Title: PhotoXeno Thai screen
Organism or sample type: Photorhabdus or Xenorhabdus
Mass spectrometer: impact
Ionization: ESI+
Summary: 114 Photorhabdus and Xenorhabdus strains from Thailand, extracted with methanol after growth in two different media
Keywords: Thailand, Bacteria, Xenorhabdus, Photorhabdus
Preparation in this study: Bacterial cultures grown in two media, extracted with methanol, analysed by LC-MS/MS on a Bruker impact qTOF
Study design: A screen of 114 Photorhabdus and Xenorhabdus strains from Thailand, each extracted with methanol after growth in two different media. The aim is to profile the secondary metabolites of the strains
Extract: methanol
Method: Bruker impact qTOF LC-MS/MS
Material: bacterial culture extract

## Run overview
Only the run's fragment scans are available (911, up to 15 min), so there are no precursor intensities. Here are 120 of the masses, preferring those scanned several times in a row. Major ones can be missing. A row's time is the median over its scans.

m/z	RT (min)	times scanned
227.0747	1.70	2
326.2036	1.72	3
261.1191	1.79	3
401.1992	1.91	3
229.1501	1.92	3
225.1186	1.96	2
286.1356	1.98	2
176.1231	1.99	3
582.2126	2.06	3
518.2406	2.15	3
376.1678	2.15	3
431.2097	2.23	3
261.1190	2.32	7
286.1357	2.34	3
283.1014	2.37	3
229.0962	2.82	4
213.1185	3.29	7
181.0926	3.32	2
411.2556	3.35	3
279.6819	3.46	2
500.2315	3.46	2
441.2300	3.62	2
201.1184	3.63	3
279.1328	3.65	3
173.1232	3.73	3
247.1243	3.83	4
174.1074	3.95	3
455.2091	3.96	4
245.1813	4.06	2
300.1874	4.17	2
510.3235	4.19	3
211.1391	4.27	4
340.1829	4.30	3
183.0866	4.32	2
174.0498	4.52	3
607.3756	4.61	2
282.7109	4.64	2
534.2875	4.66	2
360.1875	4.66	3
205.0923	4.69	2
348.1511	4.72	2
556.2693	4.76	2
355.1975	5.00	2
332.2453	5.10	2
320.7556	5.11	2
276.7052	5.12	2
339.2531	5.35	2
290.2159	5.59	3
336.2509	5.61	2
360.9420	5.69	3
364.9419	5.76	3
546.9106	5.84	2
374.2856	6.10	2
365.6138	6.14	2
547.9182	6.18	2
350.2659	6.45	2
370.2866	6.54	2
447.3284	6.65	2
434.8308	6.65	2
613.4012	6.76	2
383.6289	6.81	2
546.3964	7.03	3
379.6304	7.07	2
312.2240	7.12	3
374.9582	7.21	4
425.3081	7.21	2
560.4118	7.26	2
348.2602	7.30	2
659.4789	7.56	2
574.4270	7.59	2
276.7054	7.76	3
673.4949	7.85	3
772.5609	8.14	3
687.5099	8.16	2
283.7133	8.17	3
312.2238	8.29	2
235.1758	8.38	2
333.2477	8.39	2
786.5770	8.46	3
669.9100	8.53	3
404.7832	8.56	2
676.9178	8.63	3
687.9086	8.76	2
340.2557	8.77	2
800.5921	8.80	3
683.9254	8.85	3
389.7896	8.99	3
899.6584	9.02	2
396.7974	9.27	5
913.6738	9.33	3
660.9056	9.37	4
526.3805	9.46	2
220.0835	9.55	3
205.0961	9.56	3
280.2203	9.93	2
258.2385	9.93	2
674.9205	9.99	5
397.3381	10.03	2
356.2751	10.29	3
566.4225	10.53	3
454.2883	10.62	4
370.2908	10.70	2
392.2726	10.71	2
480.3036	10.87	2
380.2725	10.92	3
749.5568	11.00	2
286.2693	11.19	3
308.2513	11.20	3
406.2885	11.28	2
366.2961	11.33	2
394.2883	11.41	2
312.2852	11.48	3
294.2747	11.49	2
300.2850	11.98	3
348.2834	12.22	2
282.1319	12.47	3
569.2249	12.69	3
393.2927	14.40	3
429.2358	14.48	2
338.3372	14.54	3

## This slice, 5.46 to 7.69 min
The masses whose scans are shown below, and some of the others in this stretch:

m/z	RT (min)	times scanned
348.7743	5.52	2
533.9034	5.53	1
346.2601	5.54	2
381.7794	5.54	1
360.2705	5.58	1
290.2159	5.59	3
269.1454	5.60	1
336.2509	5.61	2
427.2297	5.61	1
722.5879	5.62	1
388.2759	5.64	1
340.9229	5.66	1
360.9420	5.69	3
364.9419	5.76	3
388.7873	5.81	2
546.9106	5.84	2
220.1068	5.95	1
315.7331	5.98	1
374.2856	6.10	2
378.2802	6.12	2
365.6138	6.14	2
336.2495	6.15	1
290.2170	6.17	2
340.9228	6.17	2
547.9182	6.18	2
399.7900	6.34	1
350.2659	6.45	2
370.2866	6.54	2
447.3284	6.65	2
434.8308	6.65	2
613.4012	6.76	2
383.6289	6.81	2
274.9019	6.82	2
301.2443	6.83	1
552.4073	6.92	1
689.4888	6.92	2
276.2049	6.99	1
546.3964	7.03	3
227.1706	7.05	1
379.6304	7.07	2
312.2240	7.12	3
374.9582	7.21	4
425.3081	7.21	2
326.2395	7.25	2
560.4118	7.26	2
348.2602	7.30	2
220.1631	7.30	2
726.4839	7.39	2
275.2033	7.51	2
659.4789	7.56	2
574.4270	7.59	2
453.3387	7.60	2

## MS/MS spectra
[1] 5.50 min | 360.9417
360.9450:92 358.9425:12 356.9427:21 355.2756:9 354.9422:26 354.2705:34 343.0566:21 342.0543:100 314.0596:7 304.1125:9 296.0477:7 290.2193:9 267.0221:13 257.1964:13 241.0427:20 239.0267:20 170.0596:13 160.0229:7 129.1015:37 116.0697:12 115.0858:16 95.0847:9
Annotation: By mass alone: 116.0697 C5H10NO2+, 115.0858 C5H11N2O+.

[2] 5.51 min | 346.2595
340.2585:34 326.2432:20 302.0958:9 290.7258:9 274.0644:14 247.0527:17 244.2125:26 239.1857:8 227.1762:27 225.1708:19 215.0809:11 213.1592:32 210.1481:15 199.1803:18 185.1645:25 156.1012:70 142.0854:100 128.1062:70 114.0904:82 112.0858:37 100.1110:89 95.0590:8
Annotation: By mass alone: 100.1110 C6H14N+.

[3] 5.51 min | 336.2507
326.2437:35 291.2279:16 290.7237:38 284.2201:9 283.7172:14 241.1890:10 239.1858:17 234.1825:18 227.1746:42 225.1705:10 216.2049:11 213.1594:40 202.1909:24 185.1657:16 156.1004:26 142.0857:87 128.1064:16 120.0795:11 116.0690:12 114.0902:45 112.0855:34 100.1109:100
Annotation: Likely formula C20H33NO3 ([M+H]+, ion C20H34NO3+).
Chance of each structure for C20H33NO3 [M+H]+:
  Oxeladin, CCN(CC)CCOCCOC(=O)C(CC)(CC)c1ccccc1, p=25%
  CCCCCCCCCCCNC(Cc1ccc(O)cc1)C(=O)O, p=6%
  other, p=69%
Annotated peaks:
  291.2279 = C19H31O2+ (CH3NO lost)
  284.2201 = C16H30NO3+ (C4H4 lost)
  234.1825 = C15H24NO+
  156.1004 = C8H14NO2+
  142.0857 = C7H12NO2+
  128.1064 = C7H14NO+
  120.0795 = C8H10N+
  116.0690 = C5H10NO2+
  114.0902 = C6H12NO+
  100.1109 = C6H14N+

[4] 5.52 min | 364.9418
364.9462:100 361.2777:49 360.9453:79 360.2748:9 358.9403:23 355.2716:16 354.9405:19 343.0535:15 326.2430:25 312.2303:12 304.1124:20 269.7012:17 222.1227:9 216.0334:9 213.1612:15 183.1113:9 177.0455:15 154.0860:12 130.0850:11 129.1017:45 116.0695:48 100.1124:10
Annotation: By mass alone: 116.0695 C5H10NO2+, 100.1124 C6H14N+.

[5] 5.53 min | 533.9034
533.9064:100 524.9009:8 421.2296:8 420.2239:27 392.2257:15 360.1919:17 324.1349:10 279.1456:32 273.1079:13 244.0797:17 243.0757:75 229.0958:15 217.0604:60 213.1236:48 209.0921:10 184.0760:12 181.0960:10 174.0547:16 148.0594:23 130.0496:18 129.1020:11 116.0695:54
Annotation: By mass alone: 116.0695 C5H10NO2+.

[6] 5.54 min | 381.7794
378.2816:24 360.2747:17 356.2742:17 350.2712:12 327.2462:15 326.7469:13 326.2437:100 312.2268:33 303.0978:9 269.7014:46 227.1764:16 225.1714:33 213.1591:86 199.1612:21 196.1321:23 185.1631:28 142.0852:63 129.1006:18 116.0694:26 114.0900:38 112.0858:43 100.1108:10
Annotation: By mass alone: 116.0694 C5H10NO2+, 100.1108 C6H14N+.

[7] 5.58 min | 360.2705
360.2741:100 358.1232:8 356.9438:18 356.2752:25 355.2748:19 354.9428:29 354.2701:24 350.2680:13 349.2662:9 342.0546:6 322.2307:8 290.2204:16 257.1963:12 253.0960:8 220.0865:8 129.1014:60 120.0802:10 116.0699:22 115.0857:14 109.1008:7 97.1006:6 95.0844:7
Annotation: By mass alone: 116.0699 C5H10NO2+, 115.0857 C5H11N2O+, 97.1006 C7H13+.

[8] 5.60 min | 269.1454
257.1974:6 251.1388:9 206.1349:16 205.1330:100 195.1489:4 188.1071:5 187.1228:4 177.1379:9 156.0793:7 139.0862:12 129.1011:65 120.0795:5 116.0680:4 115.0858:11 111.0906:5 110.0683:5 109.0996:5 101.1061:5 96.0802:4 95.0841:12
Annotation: By mass alone: 115.0858 C5H11N2O+, 101.1061 C5H13N2+.

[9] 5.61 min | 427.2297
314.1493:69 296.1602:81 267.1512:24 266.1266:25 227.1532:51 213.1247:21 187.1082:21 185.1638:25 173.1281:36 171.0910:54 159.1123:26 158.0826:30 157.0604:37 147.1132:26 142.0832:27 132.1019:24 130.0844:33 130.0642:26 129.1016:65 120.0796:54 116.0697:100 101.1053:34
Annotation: By mass alone: 116.0697 C5H10NO2+, 101.1053 C5H13N2+.

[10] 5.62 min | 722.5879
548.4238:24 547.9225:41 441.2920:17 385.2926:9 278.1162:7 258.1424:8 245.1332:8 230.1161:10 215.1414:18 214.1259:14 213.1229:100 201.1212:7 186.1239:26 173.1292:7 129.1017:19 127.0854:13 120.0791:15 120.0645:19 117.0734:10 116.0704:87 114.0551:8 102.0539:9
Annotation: By mass alone: 120.0645 C4H10NO3+, 116.0704 C5H10NO2+, 114.0551 C5H8NO2+, 102.0539 C4H8NO2+.

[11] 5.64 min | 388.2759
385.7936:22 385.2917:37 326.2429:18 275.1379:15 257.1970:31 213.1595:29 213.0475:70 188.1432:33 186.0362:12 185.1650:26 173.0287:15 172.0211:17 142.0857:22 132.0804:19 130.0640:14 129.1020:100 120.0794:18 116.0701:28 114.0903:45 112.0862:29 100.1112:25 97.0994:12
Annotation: Best ion formula, uncertain: C19H38N3O5+. This scan alone may not settle the call.
Chance of each structure for C19H37N3O5 [M+H]+:
  CCCCCC(O)CC(=O)NC(C(=O)NC(CCCCN)C(=O)O)C(C)C (in silico), p=11%
  other, p=89%
Annotated peaks:
  326.2429 = C17H32N3O3+ (C2H6O2 lost)
  213.1595 = C11H21N2O2+
  188.1432 = C13H18N+
  185.1650 = C10H21N2O+
  172.0211 = C6H6NO5+
  142.0857 = C7H12NO2+
  132.0804 = C9H10N+
  130.0640 = C9H8N+
  120.0794 = C8H10N+
  116.0701 = C5H10NO2+
  114.0903 = C6H12NO+
  112.0862 = C5H10N3+
  100.1112 = C6H14N+
  97.0994 = C7H13+

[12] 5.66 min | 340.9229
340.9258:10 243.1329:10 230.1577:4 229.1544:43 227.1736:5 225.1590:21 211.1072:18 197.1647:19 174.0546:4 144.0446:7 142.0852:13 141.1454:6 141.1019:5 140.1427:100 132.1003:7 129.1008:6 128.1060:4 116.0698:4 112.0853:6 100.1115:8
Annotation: By mass alone: 140.1427 C9H18N+, 100.1115 C6H14N+.

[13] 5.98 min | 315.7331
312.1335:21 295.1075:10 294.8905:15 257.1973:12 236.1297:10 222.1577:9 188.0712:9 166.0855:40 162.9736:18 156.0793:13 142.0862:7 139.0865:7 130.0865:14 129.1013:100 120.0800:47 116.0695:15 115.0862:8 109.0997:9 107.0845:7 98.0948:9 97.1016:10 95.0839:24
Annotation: By mass alone: 115.0862 C5H11N2O+, 98.0948 C6H12N+, 97.1016 C7H13+.

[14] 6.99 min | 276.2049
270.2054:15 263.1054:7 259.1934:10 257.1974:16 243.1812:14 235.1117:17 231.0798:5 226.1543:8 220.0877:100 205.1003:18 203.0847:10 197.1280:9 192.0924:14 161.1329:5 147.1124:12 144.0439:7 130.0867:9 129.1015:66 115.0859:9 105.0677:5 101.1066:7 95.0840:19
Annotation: By mass alone: 115.0859 C5H11N2O+, 101.1066 C5H13N2+.

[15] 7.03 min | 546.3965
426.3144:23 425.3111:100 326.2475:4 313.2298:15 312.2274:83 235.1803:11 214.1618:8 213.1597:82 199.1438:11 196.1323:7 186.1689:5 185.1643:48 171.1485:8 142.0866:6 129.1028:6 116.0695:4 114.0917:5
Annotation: Likely formula C30H51N5O4 ([M+H]+, ion C30H52N5O4+). Class: Carboxylic acids and derivatives.
Annotated peaks:
  326.2475 = C22H32NO+
  235.1803 = C14H23N2O+
  213.1597 = C11H21N2O2+
  199.1438 = C10H19N2O2+
  196.1323 = C11H18NO2+
  185.1643 = C10H21N2O+
  171.1485 = C9H19N2O+
  142.0866 = C7H12NO2+
  116.0695 = C5H10NO2+
  114.0917 = C6H12NO+

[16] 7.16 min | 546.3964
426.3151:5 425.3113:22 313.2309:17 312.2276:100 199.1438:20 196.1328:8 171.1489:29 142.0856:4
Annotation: Likely formula C30H51N5O4 ([M+H]+, ion C30H52N5O4+). Class: Carboxylic acids and derivatives.
Chance of each structure for C30H51N5O4 [M+H]+:
  Rhabdopeptide K, CNC(C(=O)NC(C(=O)NC(C(=O)N(C)C(C(=O)NCCc1ccccc1)C(C)C)C(C)C)C(C)C)C(C)C, p=24%
  CC(C)C(N)C(=O)NC(C(=O)N(C)C(C(=O)N(C)C(C(=O)NCCc1ccccc1)C(C)C)C(C)C)C(C)C (in silico), p=9%
  other, p=67%
Annotated peaks:
  199.1438 = C10H19N2O2+
  196.1328 = C11H18NO2+
  171.1489 = C9H19N2O+
  142.0856 = C7H12NO2+

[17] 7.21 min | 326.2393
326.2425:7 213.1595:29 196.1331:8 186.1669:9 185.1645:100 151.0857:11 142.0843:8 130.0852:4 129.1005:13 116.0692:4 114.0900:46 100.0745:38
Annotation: Composition C17H32N3O3+; not identified further. Possibly formed in the source.
Annotated peaks:
  326.2425 = C17H32N3O3+ (precursor)
  213.1595 = C11H21N2O2+
  196.1331 = C11H18NO2+
  185.1645 = C10H21N2O+
  151.0857 = C8H11N2O+
  142.0843 = C7H12NO2+
  130.0852 = C6H12NO2+
  116.0692 = C5H10NO2+
  114.0900 = C6H12NO+
  100.0745 = C5H10NO+

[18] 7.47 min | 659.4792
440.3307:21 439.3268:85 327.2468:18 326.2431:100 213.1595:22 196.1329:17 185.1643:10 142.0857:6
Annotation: Likely formula C36H62N6O5 ([M+H]+, ion C36H63N6O5+). Class: Carboxylic acids and derivatives.
Chance of each structure for C36H62N6O5 [M+H]+:
  Rhabdopeptide M, CNC(C(=O)NC(C(=O)N(C)C(C(=O)N(C)C(C(=O)NC(C(=O)NCCc1ccccc1)C(C)C)C(C)C)C(C)C)C(C)C)C(C)C, p=24%
  Rhabdopeptide N, CNC(C(=O)NC(C(=O)N(C)C(C(=O)NC(C(=O)N(C)C(C(=O)NCCc1ccccc1)C(C)C)C(C)C)C(C)C)C(C)C)C(C)C, p=4%
  CC(C)C(N)C(=O)N(C)C(C(=O)N(C)C(C(=O)N(C)C(C(=O)NC(C(=O)NCCc1ccccc1)C(C)C)C(C)C)C(C)C)C(C)C (in silico), p=3%
  other, p=69%
Annotated peaks:
  213.1595 = C11H21N2O2+
  196.1329 = C11H18NO2+
  185.1643 = C10H21N2O+
  142.0857 = C7H12NO2+

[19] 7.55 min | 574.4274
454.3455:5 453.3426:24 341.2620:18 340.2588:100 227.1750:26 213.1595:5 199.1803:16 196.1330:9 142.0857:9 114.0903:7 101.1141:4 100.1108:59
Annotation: Likely formula C32H55N5O4 ([M+H]+, ion C32H56N5O4+). Class: Carboxylic acids and derivatives.
Chance of each structure for C32H55N5O4 [M+H]+:
  CC(C)C(NC(=O)C(C(C)C)N(C)C)C(=O)N(C)C(C(=O)N(C)C(C(=O)NCCc1ccccc1)C(C)C)C(C)C (in silico), p=13%
  Rhabdopeptide 2, CNC(C(=O)N(C)C(CC(C)C)C(=O)NC(C(=O)N(C)C(C(=O)NCCc1ccccc1)C(C)C)C(C)C)C(C)C, p=12%
  Rhabdopeptide 1, CNC(CC(C)C)C(=O)N(C)C(C(=O)NC(C(=O)N(C)C(C(=O)NCCc1ccccc1)C(C)C)C(C)C)C(C)C, p=10%
  CNC(CC(C)C)C(=O)NC(C(=O)N(C)C(C(=O)N(C)C(C(=O)NCCc1ccccc1)C(C)C)C(C)C)C(C)C, p=8%
  other, p=57%
Annotated peaks:
  227.1750 = C12H23N2O2+
  213.1595 = C11H21N2O2+
  199.1803 = C11H23N2O+
  196.1330 = C11H18NO2+
  142.0857 = C7H12NO2+
  114.0903 = C6H12NO+
  100.1108 = C6H14N+

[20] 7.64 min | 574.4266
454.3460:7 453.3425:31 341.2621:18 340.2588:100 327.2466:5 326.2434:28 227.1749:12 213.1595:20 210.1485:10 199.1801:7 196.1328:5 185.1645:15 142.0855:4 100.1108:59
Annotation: Likely formula C32H55N5O4 ([M+H]+, ion C32H56N5O4+). Class: Carboxylic acids and derivatives.
Chance of each structure for C32H55N5O4 [M+H]+:
  CC(C)C(NC(=O)C(C(C)C)N(C)C)C(=O)N(C)C(C(=O)N(C)C(C(=O)NCCc1ccccc1)C(C)C)C(C)C (in silico), p=13%
  Rhabdopeptide 2, CNC(C(=O)N(C)C(CC(C)C)C(=O)NC(C(=O)N(C)C(C(=O)NCCc1ccccc1)C(C)C)C(C)C)C(C)C, p=12%
  Rhabdopeptide 1, CNC(CC(C)C)C(=O)N(C)C(C(=O)NC(C(=O)N(C)C(C(=O)NCCc1ccccc1)C(C)C)C(C)C)C(C)C, p=10%
  CNC(CC(C)C)C(=O)NC(C(=O)N(C)C(C(=O)N(C)C(C(=O)NCCc1ccccc1)C(C)C)C(C)C)C(C)C, p=8%
  other, p=57%
Annotated peaks:
  227.1749 = C12H23N2O2+
  213.1595 = C11H21N2O2+
  210.1485 = C12H20NO2+
  199.1801 = C11H23N2O+
  196.1328 = C11H18NO2+
  185.1645 = C10H21N2O+
  142.0855 = C7H12NO2+
  100.1108 = C6H14N+

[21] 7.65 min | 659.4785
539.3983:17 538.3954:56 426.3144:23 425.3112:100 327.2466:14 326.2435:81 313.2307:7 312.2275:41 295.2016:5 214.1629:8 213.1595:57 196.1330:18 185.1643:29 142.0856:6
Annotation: Likely formula C36H62N6O5 ([M+H]+, ion C36H63N6O5+).
Chance of each structure for C36H62N6O5 [M+H]+:
  Rhabdopeptide N, CNC(C(=O)NC(C(=O)N(C)C(C(=O)NC(C(=O)N(C)C(C(=O)NCCc1ccccc1)C(C)C)C(C)C)C(C)C)C(C)C)C(C)C, p=18%
  CC(C)C(N)C(=O)N(C)C(C(=O)NC(C(=O)N(C)C(C(=O)N(C)C(C(=O)NCCc1ccccc1)C(C)C)C(C)C)C(C)C)C(C)C (in silico), p=12%
  Rhabdopeptide L, CNC(C(=O)NC(C(=O)NC(C(=O)N(C)C(C(=O)N(C)C(C(=O)NCCc1ccccc1)C(C)C)C(C)C)C(C)C)C(C)C)C(C)C, p=7%
  Rhabdopeptide M, CNC(C(=O)NC(C(=O)N(C)C(C(=O)N(C)C(C(=O)NC(C(=O)NCCc1ccccc1)C(C)C)C(C)C)C(C)C)C(C)C)C(C)C, p=3%
  other, p=60%
Annotated peaks:
  213.1595 = C11H21N2O2+
  196.1330 = C11H18NO2+
  185.1643 = C10H21N2O+
  142.0856 = C7H12NO2+

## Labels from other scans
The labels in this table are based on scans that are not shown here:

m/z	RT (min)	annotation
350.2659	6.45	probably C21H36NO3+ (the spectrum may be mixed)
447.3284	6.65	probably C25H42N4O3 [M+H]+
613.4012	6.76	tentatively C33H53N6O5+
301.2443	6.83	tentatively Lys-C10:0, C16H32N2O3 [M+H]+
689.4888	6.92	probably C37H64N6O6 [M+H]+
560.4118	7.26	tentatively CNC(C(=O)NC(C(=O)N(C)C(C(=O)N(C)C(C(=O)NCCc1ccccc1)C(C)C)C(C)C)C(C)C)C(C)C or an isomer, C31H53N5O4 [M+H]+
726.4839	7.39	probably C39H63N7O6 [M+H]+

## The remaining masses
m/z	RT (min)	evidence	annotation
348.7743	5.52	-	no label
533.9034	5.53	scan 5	no label
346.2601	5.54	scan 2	no label
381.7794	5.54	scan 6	no label
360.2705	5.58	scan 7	no label
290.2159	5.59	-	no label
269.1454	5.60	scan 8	no label
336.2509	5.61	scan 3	probably C20H33NO3 [M+H]+
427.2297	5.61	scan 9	no label
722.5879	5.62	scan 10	no label
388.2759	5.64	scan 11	tentatively C19H38N3O5+
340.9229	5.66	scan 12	no label
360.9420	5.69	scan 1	no label
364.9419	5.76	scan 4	no label
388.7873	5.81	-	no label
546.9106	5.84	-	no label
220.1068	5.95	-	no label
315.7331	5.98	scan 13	no label
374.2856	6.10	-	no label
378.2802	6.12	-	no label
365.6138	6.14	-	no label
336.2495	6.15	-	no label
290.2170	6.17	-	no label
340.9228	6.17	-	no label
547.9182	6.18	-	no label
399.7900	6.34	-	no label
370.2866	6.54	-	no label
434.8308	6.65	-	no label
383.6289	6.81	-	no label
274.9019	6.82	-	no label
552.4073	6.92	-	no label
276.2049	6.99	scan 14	no label
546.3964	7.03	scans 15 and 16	probably C30H51N5O4 [M+H]+
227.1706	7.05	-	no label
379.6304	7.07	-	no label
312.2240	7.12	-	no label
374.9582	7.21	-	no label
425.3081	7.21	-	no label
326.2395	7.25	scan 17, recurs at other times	probably C17H32N3O3+ (perhaps background, or a peak's tail)
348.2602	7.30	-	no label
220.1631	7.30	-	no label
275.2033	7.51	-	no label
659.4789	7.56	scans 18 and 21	probably C36H62N6O5 [M+H]+
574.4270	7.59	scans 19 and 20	probably C32H55N5O4 [M+H]+
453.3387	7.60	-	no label